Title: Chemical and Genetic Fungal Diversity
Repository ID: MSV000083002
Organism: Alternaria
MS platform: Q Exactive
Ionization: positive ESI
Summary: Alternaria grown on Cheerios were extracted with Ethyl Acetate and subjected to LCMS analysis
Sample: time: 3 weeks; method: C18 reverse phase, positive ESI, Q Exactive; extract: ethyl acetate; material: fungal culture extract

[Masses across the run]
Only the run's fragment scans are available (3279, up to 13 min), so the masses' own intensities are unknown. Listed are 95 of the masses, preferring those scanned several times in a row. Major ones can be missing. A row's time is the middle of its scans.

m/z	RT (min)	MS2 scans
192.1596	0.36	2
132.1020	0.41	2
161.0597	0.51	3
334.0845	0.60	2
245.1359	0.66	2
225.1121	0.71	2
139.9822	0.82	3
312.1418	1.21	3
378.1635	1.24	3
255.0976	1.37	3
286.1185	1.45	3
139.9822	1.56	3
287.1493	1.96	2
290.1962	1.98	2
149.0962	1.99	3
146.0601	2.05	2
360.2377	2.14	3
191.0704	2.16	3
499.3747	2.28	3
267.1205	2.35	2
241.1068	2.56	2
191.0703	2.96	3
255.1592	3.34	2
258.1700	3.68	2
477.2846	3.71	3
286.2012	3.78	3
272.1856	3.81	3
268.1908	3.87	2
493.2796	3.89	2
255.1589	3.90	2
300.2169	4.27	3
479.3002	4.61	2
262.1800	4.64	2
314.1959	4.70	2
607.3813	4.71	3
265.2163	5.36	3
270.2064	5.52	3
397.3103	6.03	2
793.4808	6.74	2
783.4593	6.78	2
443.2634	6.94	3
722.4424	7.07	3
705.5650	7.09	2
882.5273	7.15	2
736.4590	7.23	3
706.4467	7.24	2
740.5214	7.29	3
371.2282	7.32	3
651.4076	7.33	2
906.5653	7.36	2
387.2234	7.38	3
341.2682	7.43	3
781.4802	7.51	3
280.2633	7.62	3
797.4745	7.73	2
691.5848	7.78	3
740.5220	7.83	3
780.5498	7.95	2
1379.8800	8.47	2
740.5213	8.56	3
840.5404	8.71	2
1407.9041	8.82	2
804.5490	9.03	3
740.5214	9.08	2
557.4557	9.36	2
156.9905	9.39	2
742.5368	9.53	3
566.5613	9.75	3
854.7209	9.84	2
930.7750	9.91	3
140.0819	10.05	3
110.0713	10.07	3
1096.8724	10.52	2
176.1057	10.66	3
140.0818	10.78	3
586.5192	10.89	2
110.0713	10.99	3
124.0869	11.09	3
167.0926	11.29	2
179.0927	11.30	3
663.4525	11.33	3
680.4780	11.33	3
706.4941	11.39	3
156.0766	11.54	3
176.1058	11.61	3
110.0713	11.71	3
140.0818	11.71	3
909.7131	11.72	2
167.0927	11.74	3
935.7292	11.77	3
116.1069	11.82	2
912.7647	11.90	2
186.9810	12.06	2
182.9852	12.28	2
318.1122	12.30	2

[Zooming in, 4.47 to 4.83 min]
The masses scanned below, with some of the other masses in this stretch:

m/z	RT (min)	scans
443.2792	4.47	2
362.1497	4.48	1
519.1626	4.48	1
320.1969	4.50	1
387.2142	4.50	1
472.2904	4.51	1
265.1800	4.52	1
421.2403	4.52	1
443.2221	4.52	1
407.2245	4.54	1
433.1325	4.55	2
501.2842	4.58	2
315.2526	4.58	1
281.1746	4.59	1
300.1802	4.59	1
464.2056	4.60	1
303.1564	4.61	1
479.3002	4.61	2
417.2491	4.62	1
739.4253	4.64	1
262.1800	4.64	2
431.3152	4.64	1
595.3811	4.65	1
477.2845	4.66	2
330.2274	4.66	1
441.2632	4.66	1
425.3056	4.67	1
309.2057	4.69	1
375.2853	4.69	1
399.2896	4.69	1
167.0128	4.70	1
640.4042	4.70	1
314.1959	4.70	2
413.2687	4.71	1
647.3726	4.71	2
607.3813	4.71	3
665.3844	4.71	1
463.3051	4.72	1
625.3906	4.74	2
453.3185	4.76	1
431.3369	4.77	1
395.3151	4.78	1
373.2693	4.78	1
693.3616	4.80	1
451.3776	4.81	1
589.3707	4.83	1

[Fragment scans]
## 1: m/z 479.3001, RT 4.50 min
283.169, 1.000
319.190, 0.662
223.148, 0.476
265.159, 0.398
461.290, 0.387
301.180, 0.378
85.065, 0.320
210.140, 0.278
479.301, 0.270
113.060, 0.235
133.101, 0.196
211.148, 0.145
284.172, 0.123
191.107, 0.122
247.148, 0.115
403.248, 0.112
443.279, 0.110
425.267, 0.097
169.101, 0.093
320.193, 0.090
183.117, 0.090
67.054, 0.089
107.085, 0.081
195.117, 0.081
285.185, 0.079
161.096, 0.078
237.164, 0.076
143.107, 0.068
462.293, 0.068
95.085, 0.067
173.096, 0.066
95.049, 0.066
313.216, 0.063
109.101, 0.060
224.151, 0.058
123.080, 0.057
Ion C27H43O7+, likely [M+H]+ of C27H42O7; structure open.
Peak formulas, by exact mass: 479.301 = C27H43O7+ (precursor); 461.290 = C27H41O6+ (loss of H2O); 443.279 = C27H39O5+ (loss of 2 H2O); 403.248 = C24H35O5+ (loss of C3H8O2); 319.190 = C19H27O4+ (loss of C8H16O3); 313.216 = C21H29O2+ (loss of C6H14O5); 301.180 = C19H25O3+ (loss of C8H18O4); 285.185 = C19H25O2+ (loss of C8H18O5); 247.148 = C19H19+; 237.164 = C18H21+; 223.148 = C17H19+; 211.148 = C16H19+; 210.140 = C16H18+•; 195.117 = C15H15+; 191.107 = C12H15O2+; 183.117 = C14H15+; 173.096 = C12H13O+; 169.101 = C13H13+; 161.096 = C11H13O+; 143.107 = C8H15O2+; 133.101 = C10H13+; 123.080 = C8H11O+; 113.060 = C6H9O2+; 109.101 = C8H13+; 107.085 = C8H11+; 95.085 = C7H11+; 95.049 = C6H7O+; 85.065 = C5H9O+; 67.054 = C5H7+

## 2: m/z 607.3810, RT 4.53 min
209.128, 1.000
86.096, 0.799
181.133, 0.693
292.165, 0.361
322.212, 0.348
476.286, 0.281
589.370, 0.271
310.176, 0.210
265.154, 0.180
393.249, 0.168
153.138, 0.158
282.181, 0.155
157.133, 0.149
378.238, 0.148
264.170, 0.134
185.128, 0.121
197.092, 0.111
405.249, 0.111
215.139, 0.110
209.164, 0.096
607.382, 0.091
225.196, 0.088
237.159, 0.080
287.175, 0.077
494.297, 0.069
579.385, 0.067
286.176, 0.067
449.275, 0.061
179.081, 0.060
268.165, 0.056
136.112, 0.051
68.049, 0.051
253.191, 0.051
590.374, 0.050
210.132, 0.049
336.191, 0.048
Ion C30H51N6O7+, likely [M+H]+ of C30H50N6O7; structure open.
Candidates for C30H50N6O7 [M+H]+, with the chance of each: fusahexin, CC(C)CC1NC(=O)C(C)NC(=O)C(CC(C)C)NC(=O)C(CC(C)C)NC(=O)C2CCC3OC(C)C(NC1=O)C(=O)N32 (0.16); not listed (0.84)
Peak formulas, by exact mass: 607.382 = C30H51N6O7+ (precursor); 589.370 = C30H49N6O6+ (loss of H2O); 579.385 = C29H51N6O6+ (loss of CO); 494.297 = C24H40N5O6+ (loss of C6H11NO); 476.286 = C24H38N5O5+ (loss of C6H13NO2); 449.275 = C23H37N4O5+ (loss of C7H14N2O2); 405.249 = C21H33N4O4+; 393.249 = C20H33N4O4+; 378.238 = C20H32N3O4+; 336.191 = C17H26N3O4+; 322.212 = C17H28N3O3+; 310.176 = C15H24N3O4+; 292.165 = C15H22N3O3+; 287.175 = C17H23N2O2+; 286.176 = C13H24N3O4+; 282.181 = C14H24N3O3+; 268.165 = C13H22N3O3+; 265.154 = C14H21N2O3+; 264.170 = C14H22N3O2+; 253.191 = C14H25N2O2+; 237.159 = C13H21N2O2+; 225.196 = C13H25N2O+; 215.139 = C10H19N2O3+; 209.164 = C12H21N2O+; 209.128 = C11H17N2O2+; 197.092 = C9H13N2O3+; 185.128 = C9H17N2O2+; 181.133 = C10H17N2O+; 179.081 = C9H11N2O2+; 157.133 = C8H17N2O+; 153.138 = C9H17N2+; 136.112 = C9H14N+; 86.096 = C5H12N+; 68.049 = C4H6N+

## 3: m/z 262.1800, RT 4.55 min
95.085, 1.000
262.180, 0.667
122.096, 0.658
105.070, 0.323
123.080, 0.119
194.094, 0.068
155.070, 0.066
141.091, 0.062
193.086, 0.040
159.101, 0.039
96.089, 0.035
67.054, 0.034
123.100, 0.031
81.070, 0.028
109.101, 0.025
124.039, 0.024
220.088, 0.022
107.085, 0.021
Ion C16H24NO2+, likely [M+H]+ of C16H23NO2; structure open.
Peak formulas, by exact mass: 262.180 = C16H24NO2+ (precursor); 141.091 = C8H13O2+ (loss of C8H11N); 123.080 = C8H11O+ (loss of C8H13NO); 122.096 = C8H12N+ (loss of C8H12O2); 105.070 = C8H9+ (loss of C8H15NO2); 95.085 = C7H11+ (loss of C9H13NO2)

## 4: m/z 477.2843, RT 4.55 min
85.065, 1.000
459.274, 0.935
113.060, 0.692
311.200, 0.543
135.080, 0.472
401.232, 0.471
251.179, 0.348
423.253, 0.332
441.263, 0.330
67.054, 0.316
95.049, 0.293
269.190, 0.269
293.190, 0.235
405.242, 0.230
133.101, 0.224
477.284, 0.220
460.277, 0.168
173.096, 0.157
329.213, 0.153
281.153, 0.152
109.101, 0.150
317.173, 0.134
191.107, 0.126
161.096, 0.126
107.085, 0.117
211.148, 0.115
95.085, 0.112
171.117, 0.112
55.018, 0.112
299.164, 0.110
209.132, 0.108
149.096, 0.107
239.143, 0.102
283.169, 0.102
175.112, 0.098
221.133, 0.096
Ion C27H41O7+, likely [M+H]+ of C27H40O7; structure open.
Peak formulas, by exact mass: 477.284 = C27H41O7+ (precursor); 459.274 = C27H39O6+ (loss of H2O); 441.263 = C27H37O5+ (loss of 2 H2O); 423.253 = C27H35O4+ (loss of 3 H2O); 405.242 = C27H33O3+; 401.232 = C24H33O5+ (loss of C3H8O2); 311.200 = C21H27O2+ (loss of C6H14O5); 299.164 = C19H23O3+ (loss of C8H18O4); 283.169 = C19H23O2+ (loss of C8H18O5); 269.190 = C19H25O+; 251.179 = C19H23+; 239.143 = C17H19O+; 221.133 = C17H17+; 211.148 = C16H19+; 209.132 = C16H17+; 191.107 = C12H15O2+; 175.112 = C12H15O+; 173.096 = C12H13O+; 171.117 = C13H15+; 161.096 = C11H13O+; 149.096 = C10H13O+; 135.080 = C9H11O+; 133.101 = C10H13+; 113.060 = C6H9O2+; 109.101 = C8H13+; 107.085 = C8H11+; 95.085 = C7H11+; 95.049 = C6H7O+; 85.065 = C5H9O+; 67.054 = C5H7+; 55.018 = C3H3O+

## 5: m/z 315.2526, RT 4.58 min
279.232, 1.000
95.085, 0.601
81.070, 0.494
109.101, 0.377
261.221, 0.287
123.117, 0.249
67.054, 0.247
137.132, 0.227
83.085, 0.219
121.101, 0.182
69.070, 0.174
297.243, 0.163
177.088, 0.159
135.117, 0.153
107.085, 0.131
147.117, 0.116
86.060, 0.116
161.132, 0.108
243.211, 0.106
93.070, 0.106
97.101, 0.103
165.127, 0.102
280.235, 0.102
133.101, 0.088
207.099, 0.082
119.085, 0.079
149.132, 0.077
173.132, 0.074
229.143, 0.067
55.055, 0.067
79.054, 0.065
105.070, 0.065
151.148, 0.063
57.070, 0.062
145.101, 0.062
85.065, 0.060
Ion C18H35O4+, likely [M+H]+ of C18H34O4; structure open.
Candidates for C18H34O4 [M+H]+, with the chance of each: 18-hydroxy-(9,10)-epoxy-octadecanoate, O=C(O)CCCCCCCC1OC1CCCCCCCCO (0.10); not listed (0.90)
Peak formulas, by exact mass: 297.243 = C18H33O3+ (loss of H2O); 279.232 = C18H31O2+ (loss of 2 H2O); 261.221 = C18H29O+ (loss of 3 H2O); 243.211 = C18H27+; 229.143 = C12H21O4+ (loss of C6H14); 173.132 = C13H17+; 165.127 = C11H17O+; 161.132 = C12H17+; 151.148 = C11H19+ (loss of C7H16O4); 149.132 = C11H17+; 147.117 = C11H15+; 145.101 = C11H13+; 137.132 = C10H17+ (loss of C8H18O4); 135.117 = C10H15+; 133.101 = C10H13+; 123.117 = C9H15+ (loss of C9H20O4); 119.085 = C9H11+; 109.101 = C8H13+; 107.085 = C8H11+; 105.070 = C8H9+; 97.101 = C7H13+; 95.085 = C7H11+; 93.070 = C7H9+; 85.065 = C5H9O+; 83.085 = C6H11+; 81.070 = C6H9+; 79.054 = C6H7+; 69.070 = C5H9+; 67.054 = C5H7+; 57.070 = C4H9+; 55.055 = C4H7+

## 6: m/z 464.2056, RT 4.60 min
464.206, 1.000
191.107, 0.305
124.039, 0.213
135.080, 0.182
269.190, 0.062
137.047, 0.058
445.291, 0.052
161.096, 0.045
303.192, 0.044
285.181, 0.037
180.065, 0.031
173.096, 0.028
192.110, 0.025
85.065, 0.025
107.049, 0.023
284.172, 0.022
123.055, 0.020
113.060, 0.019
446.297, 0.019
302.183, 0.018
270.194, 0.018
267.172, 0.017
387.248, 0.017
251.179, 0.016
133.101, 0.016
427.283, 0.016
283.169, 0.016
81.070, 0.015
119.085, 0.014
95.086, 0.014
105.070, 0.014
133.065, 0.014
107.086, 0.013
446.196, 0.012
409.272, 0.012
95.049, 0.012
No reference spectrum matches. Ranked ion formulas (unconfirmed): C19H34N3O8S+ 0.52. Top candidate: [M+H]+ of C19H33N3O8S. Assuming C19H34N3O8S+: assigned product ions: 446.196 C19H32N3O7S+, 303.192 C14H27N2O5+, 285.181 C14H25N2O4+, 283.169 C11H27N2O4S+, 191.107 C12H15O2+, 180.065 C9H10NO3+, 173.096 C12H13O+, 161.096 C11H13O+, 135.080 C9H11O+, 133.101 C10H13+, 133.065 C9H9O+, 124.039 C6H6NO2+, 123.055 C6H7N2O+, 119.085 C9H11+, 113.060 C6H9O2+, 107.086 C8H11+, 107.049 C7H7O+, 105.070 C8H9+, 95.086 C7H11+, 85.065 C5H9O+, 81.070 C6H9+.

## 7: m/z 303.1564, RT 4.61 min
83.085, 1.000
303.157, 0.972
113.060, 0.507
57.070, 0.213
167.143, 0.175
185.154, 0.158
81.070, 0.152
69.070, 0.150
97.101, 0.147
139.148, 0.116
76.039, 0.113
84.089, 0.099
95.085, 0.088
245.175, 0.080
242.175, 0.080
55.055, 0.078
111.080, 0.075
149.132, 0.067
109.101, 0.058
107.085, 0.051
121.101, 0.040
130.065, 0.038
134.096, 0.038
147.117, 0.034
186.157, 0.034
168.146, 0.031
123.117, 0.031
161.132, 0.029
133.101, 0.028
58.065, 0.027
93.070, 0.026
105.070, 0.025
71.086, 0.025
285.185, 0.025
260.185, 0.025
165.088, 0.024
Composition C16H24NaO4+; not identified further. This ion alone may not settle the call.
Peak formulas, by exact mass: 303.157 = C16H24NaO4+ (precursor); 185.154 = C11H21O2+ (loss of C5H3NaO2); 167.143 = C11H19O+ (loss of C5H5NaO3); 149.132 = C11H17+ (loss of C5H7NaO4); 139.148 = C10H19+ (loss of C6H5NaO4); 113.060 = C6H9O2+ (loss of C10H15NaO2); 111.080 = C7H11O+ (loss of C9H13NaO3); 109.101 = C8H13+ (loss of C8H11NaO4); 107.085 = C8H11+ (loss of C8H13NaO4); 97.101 = C7H13+; 95.085 = C7H11+; 83.085 = C6H11+; 81.070 = C6H9+; 69.070 = C5H9+; 57.070 = C4H9+; 55.055 = C4H7+

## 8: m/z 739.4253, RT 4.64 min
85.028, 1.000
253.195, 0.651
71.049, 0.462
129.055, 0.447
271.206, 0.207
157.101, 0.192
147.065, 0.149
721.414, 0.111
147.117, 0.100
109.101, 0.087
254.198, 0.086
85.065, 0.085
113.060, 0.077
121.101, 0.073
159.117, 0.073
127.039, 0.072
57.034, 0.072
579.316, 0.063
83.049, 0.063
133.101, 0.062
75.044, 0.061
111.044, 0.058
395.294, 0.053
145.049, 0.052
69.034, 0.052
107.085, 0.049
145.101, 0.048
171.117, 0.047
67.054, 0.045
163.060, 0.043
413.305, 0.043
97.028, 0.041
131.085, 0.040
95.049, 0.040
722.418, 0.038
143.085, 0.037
[M+H]+ of C39H62O13; a weak lead is CC1OC(OC2C(OC3CCC4(C)C(=CCC5C4CCC4(C)C5CC5OC6(CCC(CO)CO6)C(C)C54)C3)OC(CO)C(O)C2O)C(O)C(O)C1O or something close to it.
Peak formulas, by exact mass: 721.414 = C39H61O12+ (loss of H2O); 579.316 = C31H47O10+ (loss of C8H16O3); 413.305 = C27H41O3+; 395.294 = C27H39O2+; 271.206 = C19H27O+; 253.195 = C19H25+; 171.117 = C13H15+; 163.060 = C6H11O5+; 159.117 = C12H15+; 157.101 = C12H13+; 147.117 = C11H15+; 147.065 = C6H11O4+; 145.101 = C11H13+; 145.049 = C6H9O4+; 133.101 = C10H13+; 131.085 = C10H11+; 129.055 = C6H9O3+; 127.039 = C6H7O3+; 113.060 = C6H9O2+; 111.044 = C6H7O2+; 109.101 = C8H13+; 107.085 = C8H11+; 97.028 = C5H5O2+; 85.065 = C5H9O+; 85.028 = C4H5O2+; 83.049 = C5H7O+; 75.044 = C3H7O2+; 71.049 = C4H7O+; 69.034 = C4H5O+; 67.054 = C5H7+; 57.034 = C3H5O+

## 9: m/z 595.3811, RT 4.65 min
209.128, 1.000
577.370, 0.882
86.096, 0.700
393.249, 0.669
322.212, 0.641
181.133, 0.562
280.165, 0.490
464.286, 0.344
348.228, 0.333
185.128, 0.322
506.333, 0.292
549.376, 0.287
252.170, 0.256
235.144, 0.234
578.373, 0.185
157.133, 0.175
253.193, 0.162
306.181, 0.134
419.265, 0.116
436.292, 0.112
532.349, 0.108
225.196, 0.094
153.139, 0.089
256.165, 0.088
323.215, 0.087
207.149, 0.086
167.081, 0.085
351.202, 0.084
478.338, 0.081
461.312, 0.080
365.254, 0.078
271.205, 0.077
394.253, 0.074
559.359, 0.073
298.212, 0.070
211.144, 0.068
Ion C29H51N6O7+, likely [M+H]+ of C29H50N6O7; structure open.
Peak formulas, by exact mass: 577.370 = C29H49N6O6+ (loss of H2O); 559.359 = C29H47N6O5+ (loss of 2 H2O); 549.376 = C28H49N6O5+ (loss of CH2O2); 532.349 = C28H46N5O5+ (loss of CH5NO2); 506.333 = C26H44N5O5+ (loss of C3H7NO2); 478.338 = C25H44N5O4+ (loss of C4H7NO3); 464.286 = C23H38N5O5+ (loss of C6H13NO2); 461.312 = C25H41N4O4+ (loss of C4H10N2O3); 436.292 = C22H38N5O4+ (loss of C7H13NO3); 419.265 = C22H35N4O4+ (loss of C7H16N2O3); 393.249 = C20H33N4O4+; 351.202 = C17H27N4O4+; 348.228 = C19H30N3O3+; 322.212 = C17H28N3O3+; 306.181 = C16H24N3O3+; 298.212 = C15H28N3O3+; 280.165 = C14H22N3O3+; 271.205 = C19H27O+; 256.165 = C12H22N3O3+; 252.170 = C13H22N3O2+; 235.144 = C13H19N2O2+; 225.196 = C13H25N2O+; 211.144 = C11H19N2O2+; 209.128 = C11H17N2O2+; 207.149 = C12H19N2O+; 185.128 = C9H17N2O2+; 181.133 = C10H17N2O+; 167.081 = C8H11N2O2+; 157.133 = C8H17N2O+; 153.139 = C9H17N2+; 86.096 = C5H12N+

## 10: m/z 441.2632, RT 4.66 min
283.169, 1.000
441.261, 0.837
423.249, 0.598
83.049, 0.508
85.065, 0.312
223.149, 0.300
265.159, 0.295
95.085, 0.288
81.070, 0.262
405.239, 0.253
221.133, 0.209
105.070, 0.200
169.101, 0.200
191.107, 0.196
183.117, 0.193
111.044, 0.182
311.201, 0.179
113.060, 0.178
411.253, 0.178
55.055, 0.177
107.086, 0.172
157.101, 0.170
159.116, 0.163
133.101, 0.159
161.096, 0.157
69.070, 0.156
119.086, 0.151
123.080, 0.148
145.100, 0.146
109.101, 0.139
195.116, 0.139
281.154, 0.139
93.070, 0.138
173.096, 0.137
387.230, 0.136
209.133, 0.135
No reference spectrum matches. No confident formula. Mass differences fit CH2O to 411.253, 3 H2O to 387.230. Small ions: 169.101 C13H13+, 157.101 C12H13+, 133.101 C10H13+, 123.080 C8H11O+, 119.086 C9H11+, 113.060 C6H9O2+, 111.044 C6H7O2+, 109.101 C8H13+, 107.086 C8H11+, 105.070 C8H9+, 95.085 C7H11+, 93.070 C7H9+, 85.065 C5H9O+, 83.049 C5H7O+, 81.070 C6H9+, 69.070 C5H9+, 55.055 C4H7+.

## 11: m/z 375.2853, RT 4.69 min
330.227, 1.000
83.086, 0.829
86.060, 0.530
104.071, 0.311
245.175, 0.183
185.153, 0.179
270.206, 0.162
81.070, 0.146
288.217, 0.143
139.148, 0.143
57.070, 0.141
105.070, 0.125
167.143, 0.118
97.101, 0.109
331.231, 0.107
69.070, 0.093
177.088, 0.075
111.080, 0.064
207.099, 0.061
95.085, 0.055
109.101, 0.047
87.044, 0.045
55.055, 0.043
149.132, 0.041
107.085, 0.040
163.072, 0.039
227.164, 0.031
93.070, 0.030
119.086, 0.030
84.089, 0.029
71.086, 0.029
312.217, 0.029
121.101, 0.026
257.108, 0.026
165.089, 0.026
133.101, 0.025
Best ion formula, uncertain: C19H39N2O5+.
Peak formulas, by exact mass: 330.227 = C17H32NO5+ (loss of C2H7N); 288.217 = C15H30NO4+ (loss of C4H9NO); 270.206 = C15H28NO3+ (loss of C4H11NO2); 245.175 = C13H25O4+ (loss of C6H14N2O); 185.153 = C11H21O2+ (loss of C8H18N2O3); 167.143 = C11H19O+; 149.132 = C11H17+; 139.148 = C10H19+; 111.080 = C7H11O+; 109.101 = C8H13+; 107.085 = C8H11+; 105.070 = C8H9+; 104.071 = C4H10NO2+; 97.101 = C7H13+; 95.085 = C7H11+; 87.044 = C4H7O2+; 86.060 = C4H8NO+; 83.086 = C6H11+; 81.070 = C6H9+; 69.070 = C5H9+; 57.070 = C4H9+; 55.055 = C4H7+

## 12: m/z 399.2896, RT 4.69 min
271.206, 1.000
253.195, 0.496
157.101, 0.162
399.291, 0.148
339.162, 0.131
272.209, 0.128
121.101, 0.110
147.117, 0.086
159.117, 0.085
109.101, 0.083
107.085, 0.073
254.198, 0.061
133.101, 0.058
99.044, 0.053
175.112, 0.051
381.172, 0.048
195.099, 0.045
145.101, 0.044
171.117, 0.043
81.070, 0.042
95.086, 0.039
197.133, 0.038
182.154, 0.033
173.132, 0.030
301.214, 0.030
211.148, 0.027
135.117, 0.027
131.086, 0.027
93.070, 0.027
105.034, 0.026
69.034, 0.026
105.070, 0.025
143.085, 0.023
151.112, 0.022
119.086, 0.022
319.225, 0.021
Ion C26H39O3+, likely [M+H]+ of C26H38O3; structure open.
Candidates for C26H38O3 [M+H]+, with the chance of each: CC1C2C(CC3C4CC=C5CC(O)CCC5(C)C4CCC32C)OC12CCC=CO2 (in silico) (0.12); CC1=CC(=O)C(C(C)C2CCC3C4CC=C5CC(O)CCC5(C)C4CCC23C)O1 (0.05); not listed (0.83)
Peak formulas, by exact mass: 399.291 = C26H39O3+ (precursor); 271.206 = C19H27O+ (loss of C7H12O2); 253.195 = C19H25+ (loss of C7H14O3); 175.112 = C12H15O+; 171.117 = C13H15+; 159.117 = C12H15+; 157.101 = C12H13+; 147.117 = C11H15+; 145.101 = C11H13+; 133.101 = C10H13+; 109.101 = C8H13+; 107.085 = C8H11+; 99.044 = C5H7O2+; 81.070 = C6H9+

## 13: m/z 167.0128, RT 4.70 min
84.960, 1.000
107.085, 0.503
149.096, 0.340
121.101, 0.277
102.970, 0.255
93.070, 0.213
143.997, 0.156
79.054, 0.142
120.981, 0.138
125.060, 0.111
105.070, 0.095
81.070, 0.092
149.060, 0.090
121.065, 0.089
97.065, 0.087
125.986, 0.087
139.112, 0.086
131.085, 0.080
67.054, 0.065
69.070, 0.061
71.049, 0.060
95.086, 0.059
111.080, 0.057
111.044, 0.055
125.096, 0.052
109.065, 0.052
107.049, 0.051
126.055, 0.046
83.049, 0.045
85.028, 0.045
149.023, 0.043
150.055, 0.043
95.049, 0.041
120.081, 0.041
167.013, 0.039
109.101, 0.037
Reads as inorganic or metal-containing ion. A better scan would help confirm this.

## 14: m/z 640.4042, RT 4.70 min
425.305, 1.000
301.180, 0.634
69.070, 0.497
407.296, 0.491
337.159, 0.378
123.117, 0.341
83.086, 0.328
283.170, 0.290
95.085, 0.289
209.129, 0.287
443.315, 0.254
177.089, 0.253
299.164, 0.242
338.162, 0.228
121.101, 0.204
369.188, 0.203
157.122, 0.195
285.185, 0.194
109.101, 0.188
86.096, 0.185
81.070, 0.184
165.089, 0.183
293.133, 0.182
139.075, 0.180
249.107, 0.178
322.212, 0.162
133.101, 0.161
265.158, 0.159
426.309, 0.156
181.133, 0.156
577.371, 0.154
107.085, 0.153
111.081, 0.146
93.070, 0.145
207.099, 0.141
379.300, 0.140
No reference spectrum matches. No confident formula. Small ions: 157.122 C9H17O2+, 133.101 C10H13+, 123.117 C9H15+, 111.081 C7H11O+, 109.101 C8H13+, 107.085 C8H11+, 95.085 C7H11+, 93.070 C7H9+, 86.096 C5H12N+, 83.086 C6H11+, 81.070 C6H9+, 69.070 C5H9+. Commonly read as 86.096 (leucine or isoleucine immonium), though other structures fit.

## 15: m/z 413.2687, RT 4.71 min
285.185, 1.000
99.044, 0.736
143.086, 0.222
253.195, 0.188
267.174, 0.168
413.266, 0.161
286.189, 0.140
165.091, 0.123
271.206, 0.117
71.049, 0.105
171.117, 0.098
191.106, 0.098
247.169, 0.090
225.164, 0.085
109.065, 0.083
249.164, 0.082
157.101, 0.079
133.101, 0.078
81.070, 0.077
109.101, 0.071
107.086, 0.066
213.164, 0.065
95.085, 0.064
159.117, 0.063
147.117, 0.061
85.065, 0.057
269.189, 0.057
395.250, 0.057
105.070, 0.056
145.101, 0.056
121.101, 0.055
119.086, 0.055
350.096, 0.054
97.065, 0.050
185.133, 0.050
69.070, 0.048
Best ion formula, uncertain: C26H37O4+.
Peak formulas, by exact mass: 413.266 = C26H37O4+ (precursor); 285.185 = C19H25O2+ (loss of C7H12O2); 271.206 = C19H27O+ (loss of C7H10O3); 269.189 = C19H25O+ (loss of C7H12O3); 267.174 = C19H23O+ (loss of C7H14O3); 253.195 = C19H25+ (loss of C7H12O4); 249.164 = C19H21+ (loss of C7H16O4); 247.169 = C16H23O2+ (loss of C10H14O2); 225.164 = C17H21+ (loss of C9H16O4); 213.164 = C16H21+; 191.106 = C12H15O2+; 185.133 = C14H17+; 171.117 = C13H15+; 165.091 = C10H13O2+; 159.117 = C12H15+; 157.101 = C12H13+; 147.117 = C11H15+; 145.101 = C11H13+; 143.086 = C11H11+; 133.101 = C10H13+; 119.086 = C9H11+; 109.101 = C8H13+; 109.065 = C7H9O+; 107.086 = C8H11+; 105.070 = C8H9+; 99.044 = C5H7O2+; 97.065 = C6H9O+; 95.085 = C7H11+; 85.065 = C5H9O+; 81.070 = C6H9+; 71.049 = C4H7O+; 69.070 = C5H9+

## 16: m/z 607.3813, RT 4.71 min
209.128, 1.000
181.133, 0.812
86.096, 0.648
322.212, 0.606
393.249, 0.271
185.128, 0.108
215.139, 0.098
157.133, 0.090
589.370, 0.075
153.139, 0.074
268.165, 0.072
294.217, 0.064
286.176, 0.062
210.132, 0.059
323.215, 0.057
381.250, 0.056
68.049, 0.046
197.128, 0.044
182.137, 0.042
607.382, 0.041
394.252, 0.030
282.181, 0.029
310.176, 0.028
Best ion formula, uncertain: C30H51N6O7+.
Candidates for C30H50N6O7 [M+H]+, with the chance of each: fusahexin, CC(C)CC1NC(=O)C(C)NC(=O)C(CC(C)C)NC(=O)C(CC(C)C)NC(=O)C2CCC3OC(C)C(NC1=O)C(=O)N32 (0.10); CCC(C)C1NC(=O)C2CC=CN2C(=O)C(C(C)O)NC(=O)C(CC(C)C)NC(=O)C(C)NC(=O)C(CC(C)C)NC1=O (in silico) (0.07); not listed (0.83)
Peak formulas, by exact mass: 607.382 = C30H51N6O7+ (precursor); 589.370 = C30H49N6O6+ (loss of H2O); 393.249 = C20H33N4O4+; 381.250 = C19H33N4O4+; 322.212 = C17H28N3O3+; 294.217 = C16H28N3O2+; 286.176 = C13H24N3O4+; 268.165 = C13H22N3O3+; 215.139 = C10H19N2O3+; 209.128 = C11H17N2O2+; 197.128 = C10H17N2O2+; 185.128 = C9H17N2O2+; 181.133 = C10H17N2O+; 157.133 = C8H17N2O+; 153.139 = C9H17N2+; 86.096 = C5H12N+; 68.049 = C4H6N+

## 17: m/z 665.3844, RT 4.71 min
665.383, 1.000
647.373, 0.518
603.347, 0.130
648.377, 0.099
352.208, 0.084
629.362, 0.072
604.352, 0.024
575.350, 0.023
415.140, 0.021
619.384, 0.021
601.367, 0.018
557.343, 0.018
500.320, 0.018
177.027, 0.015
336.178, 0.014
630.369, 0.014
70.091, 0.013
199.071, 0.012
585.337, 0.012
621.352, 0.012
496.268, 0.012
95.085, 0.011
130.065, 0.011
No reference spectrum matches. No confident formula. Mass differences fit H2O to 647.373, 2 H2O to 629.362.

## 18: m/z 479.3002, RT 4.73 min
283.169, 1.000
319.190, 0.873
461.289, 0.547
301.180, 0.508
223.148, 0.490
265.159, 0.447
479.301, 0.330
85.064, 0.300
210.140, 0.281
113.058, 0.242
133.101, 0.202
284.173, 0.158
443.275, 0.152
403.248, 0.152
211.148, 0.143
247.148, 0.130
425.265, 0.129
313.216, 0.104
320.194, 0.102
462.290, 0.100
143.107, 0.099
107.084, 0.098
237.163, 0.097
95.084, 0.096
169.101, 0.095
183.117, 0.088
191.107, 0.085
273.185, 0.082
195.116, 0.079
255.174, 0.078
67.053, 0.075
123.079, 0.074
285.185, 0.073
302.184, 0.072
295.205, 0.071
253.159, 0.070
Ion C27H43O7+, likely [M+H]+ of C27H42O7; structure open.
Peak formulas, by exact mass: 479.301 = C27H43O7+ (precursor); 461.289 = C27H41O6+ (loss of H2O); 403.248 = C24H35O5+ (loss of C3H8O2); 319.190 = C19H27O4+ (loss of C8H16O3); 313.216 = C21H29O2+ (loss of C6H14O5); 301.180 = C19H25O3+ (loss of C8H18O4); 285.185 = C19H25O2+ (loss of C8H18O5); 273.185 = C18H25O2+; 255.174 = C18H23O+; 253.159 = C18H21O+; 247.148 = C19H19+; 237.163 = C18H21+; 223.148 = C17H19+; 211.148 = C16H19+; 210.140 = C16H18+•; 191.107 = C12H15O2+; 183.117 = C14H15+; 169.101 = C13H13+; 143.107 = C8H15O2+; 133.101 = C10H13+; 67.053 = C5H7+

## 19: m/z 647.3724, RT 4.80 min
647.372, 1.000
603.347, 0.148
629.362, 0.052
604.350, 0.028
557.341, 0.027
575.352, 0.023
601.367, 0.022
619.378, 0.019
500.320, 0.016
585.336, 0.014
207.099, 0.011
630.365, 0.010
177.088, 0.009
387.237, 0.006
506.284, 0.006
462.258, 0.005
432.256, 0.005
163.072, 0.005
Ion C30H52N6NaO8+, likely [M+Na]+ of C30H52N6O8; structure open.
Peak formulas, by exact mass: 647.372 = C30H52N6NaO8+ (precursor); 629.362 = C30H50N6NaO7+ (loss of H2O); 619.378 = C29H52N6NaO7+ (loss of CO); 603.347 = C28H48N6NaO7+ (loss of C2H4O); 601.367 = C29H50N6NaO6+ (loss of CH2O2); 585.336 = C28H46N6NaO6+ (loss of C2H6O2); 575.352 = C27H48N6NaO6+ (loss of C3H4O2); 557.341 = C27H46N6NaO5+ (loss of C3H6O3); 506.284 = C24H41N3NaO7+ (loss of C6H11N3O)

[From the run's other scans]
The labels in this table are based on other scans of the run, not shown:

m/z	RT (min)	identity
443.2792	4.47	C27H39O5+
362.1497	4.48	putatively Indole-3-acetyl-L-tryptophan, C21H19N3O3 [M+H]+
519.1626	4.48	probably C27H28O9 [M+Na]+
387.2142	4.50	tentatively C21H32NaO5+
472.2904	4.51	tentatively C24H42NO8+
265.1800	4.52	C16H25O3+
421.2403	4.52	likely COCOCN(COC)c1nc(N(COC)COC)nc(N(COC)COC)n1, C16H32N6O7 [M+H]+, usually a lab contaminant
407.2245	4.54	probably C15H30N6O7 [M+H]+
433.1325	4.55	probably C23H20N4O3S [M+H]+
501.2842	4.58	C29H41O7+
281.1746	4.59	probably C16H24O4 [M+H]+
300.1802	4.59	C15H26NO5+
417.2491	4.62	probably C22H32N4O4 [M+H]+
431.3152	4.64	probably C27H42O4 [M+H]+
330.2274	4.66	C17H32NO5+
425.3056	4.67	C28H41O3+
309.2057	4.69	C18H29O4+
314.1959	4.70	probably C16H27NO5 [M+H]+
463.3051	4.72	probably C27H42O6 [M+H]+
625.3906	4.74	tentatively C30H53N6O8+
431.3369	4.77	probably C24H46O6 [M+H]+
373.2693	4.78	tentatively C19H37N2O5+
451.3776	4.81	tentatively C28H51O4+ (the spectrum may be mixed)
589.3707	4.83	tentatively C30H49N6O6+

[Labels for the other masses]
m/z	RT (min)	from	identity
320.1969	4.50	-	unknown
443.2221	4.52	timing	probably [M+Na]+ of the molecule that gives 421.2403 (likely COCOCN(COC)c1nc(N(COC)COC)nc(N(COC)COC)n1), usually a lab contaminant
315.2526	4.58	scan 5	probably C18H34O4 [M+H]+
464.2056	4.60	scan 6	unknown
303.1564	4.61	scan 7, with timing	probably [M+Na]+ of the molecule that gives 281.1746 (C16H24O4)
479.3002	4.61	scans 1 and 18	probably C27H42O7 [M+H]+
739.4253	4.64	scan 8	tentatively CC1OC(OC2C(OC3CCC4(C)C(=CCC5C4CCC4(C)C5CC5OC6(CCC(CO)CO6)C(C)C54)C3)OC(CO)C(O)C2O)C(O)C(O)C1O or an isomer, C39H62O13 [M+H]+
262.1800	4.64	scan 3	probably C16H23NO2 [M+H]+
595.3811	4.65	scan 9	probably C29H50N6O7 [M+H]+
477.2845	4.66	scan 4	probably C27H40O7 [M+H]+
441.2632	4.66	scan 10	unknown
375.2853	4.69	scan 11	tentatively C19H39N2O5+
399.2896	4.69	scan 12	probably C26H38O3 [M+H]+
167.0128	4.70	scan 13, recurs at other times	probably an inorganic or metal-containing ion (perhaps background, or a peak's tail)
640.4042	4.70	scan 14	unknown
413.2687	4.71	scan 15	tentatively C26H37O4+
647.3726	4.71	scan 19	probably C30H52N6O8 [M+Na]+
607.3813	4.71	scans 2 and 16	probably C30H50N6O7 [M+H]+
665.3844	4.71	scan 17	unknown
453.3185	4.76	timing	probably [M+Na]+ of the molecule that gives 431.3369 (C24H46O6)
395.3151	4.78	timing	probably [M+H-2H2O]+ of the molecule that gives 431.3369 (C24H46O6)
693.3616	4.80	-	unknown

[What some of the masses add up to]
- At 4.52 min, 2 masses probably come from one molecule, likely COCOCN(COC)c1nc(N(COC)COC)nc(N(COC)COC)n1 (C16H32N6O7), usually a lab contaminant: 421.2403 [M+H]+ and 443.2221 [M+Na]+.
- At 4.59 min, 2 masses probably come from one molecule, C16H24O4: 281.1746 [M+H]+ and 303.1564 [M+Na]+.
- At 4.77 min, 3 masses probably come from one molecule, C24H46O6: 431.3369 [M+H]+, 453.3185 [M+Na]+ and 395.3151 [M+H-2H2O]+.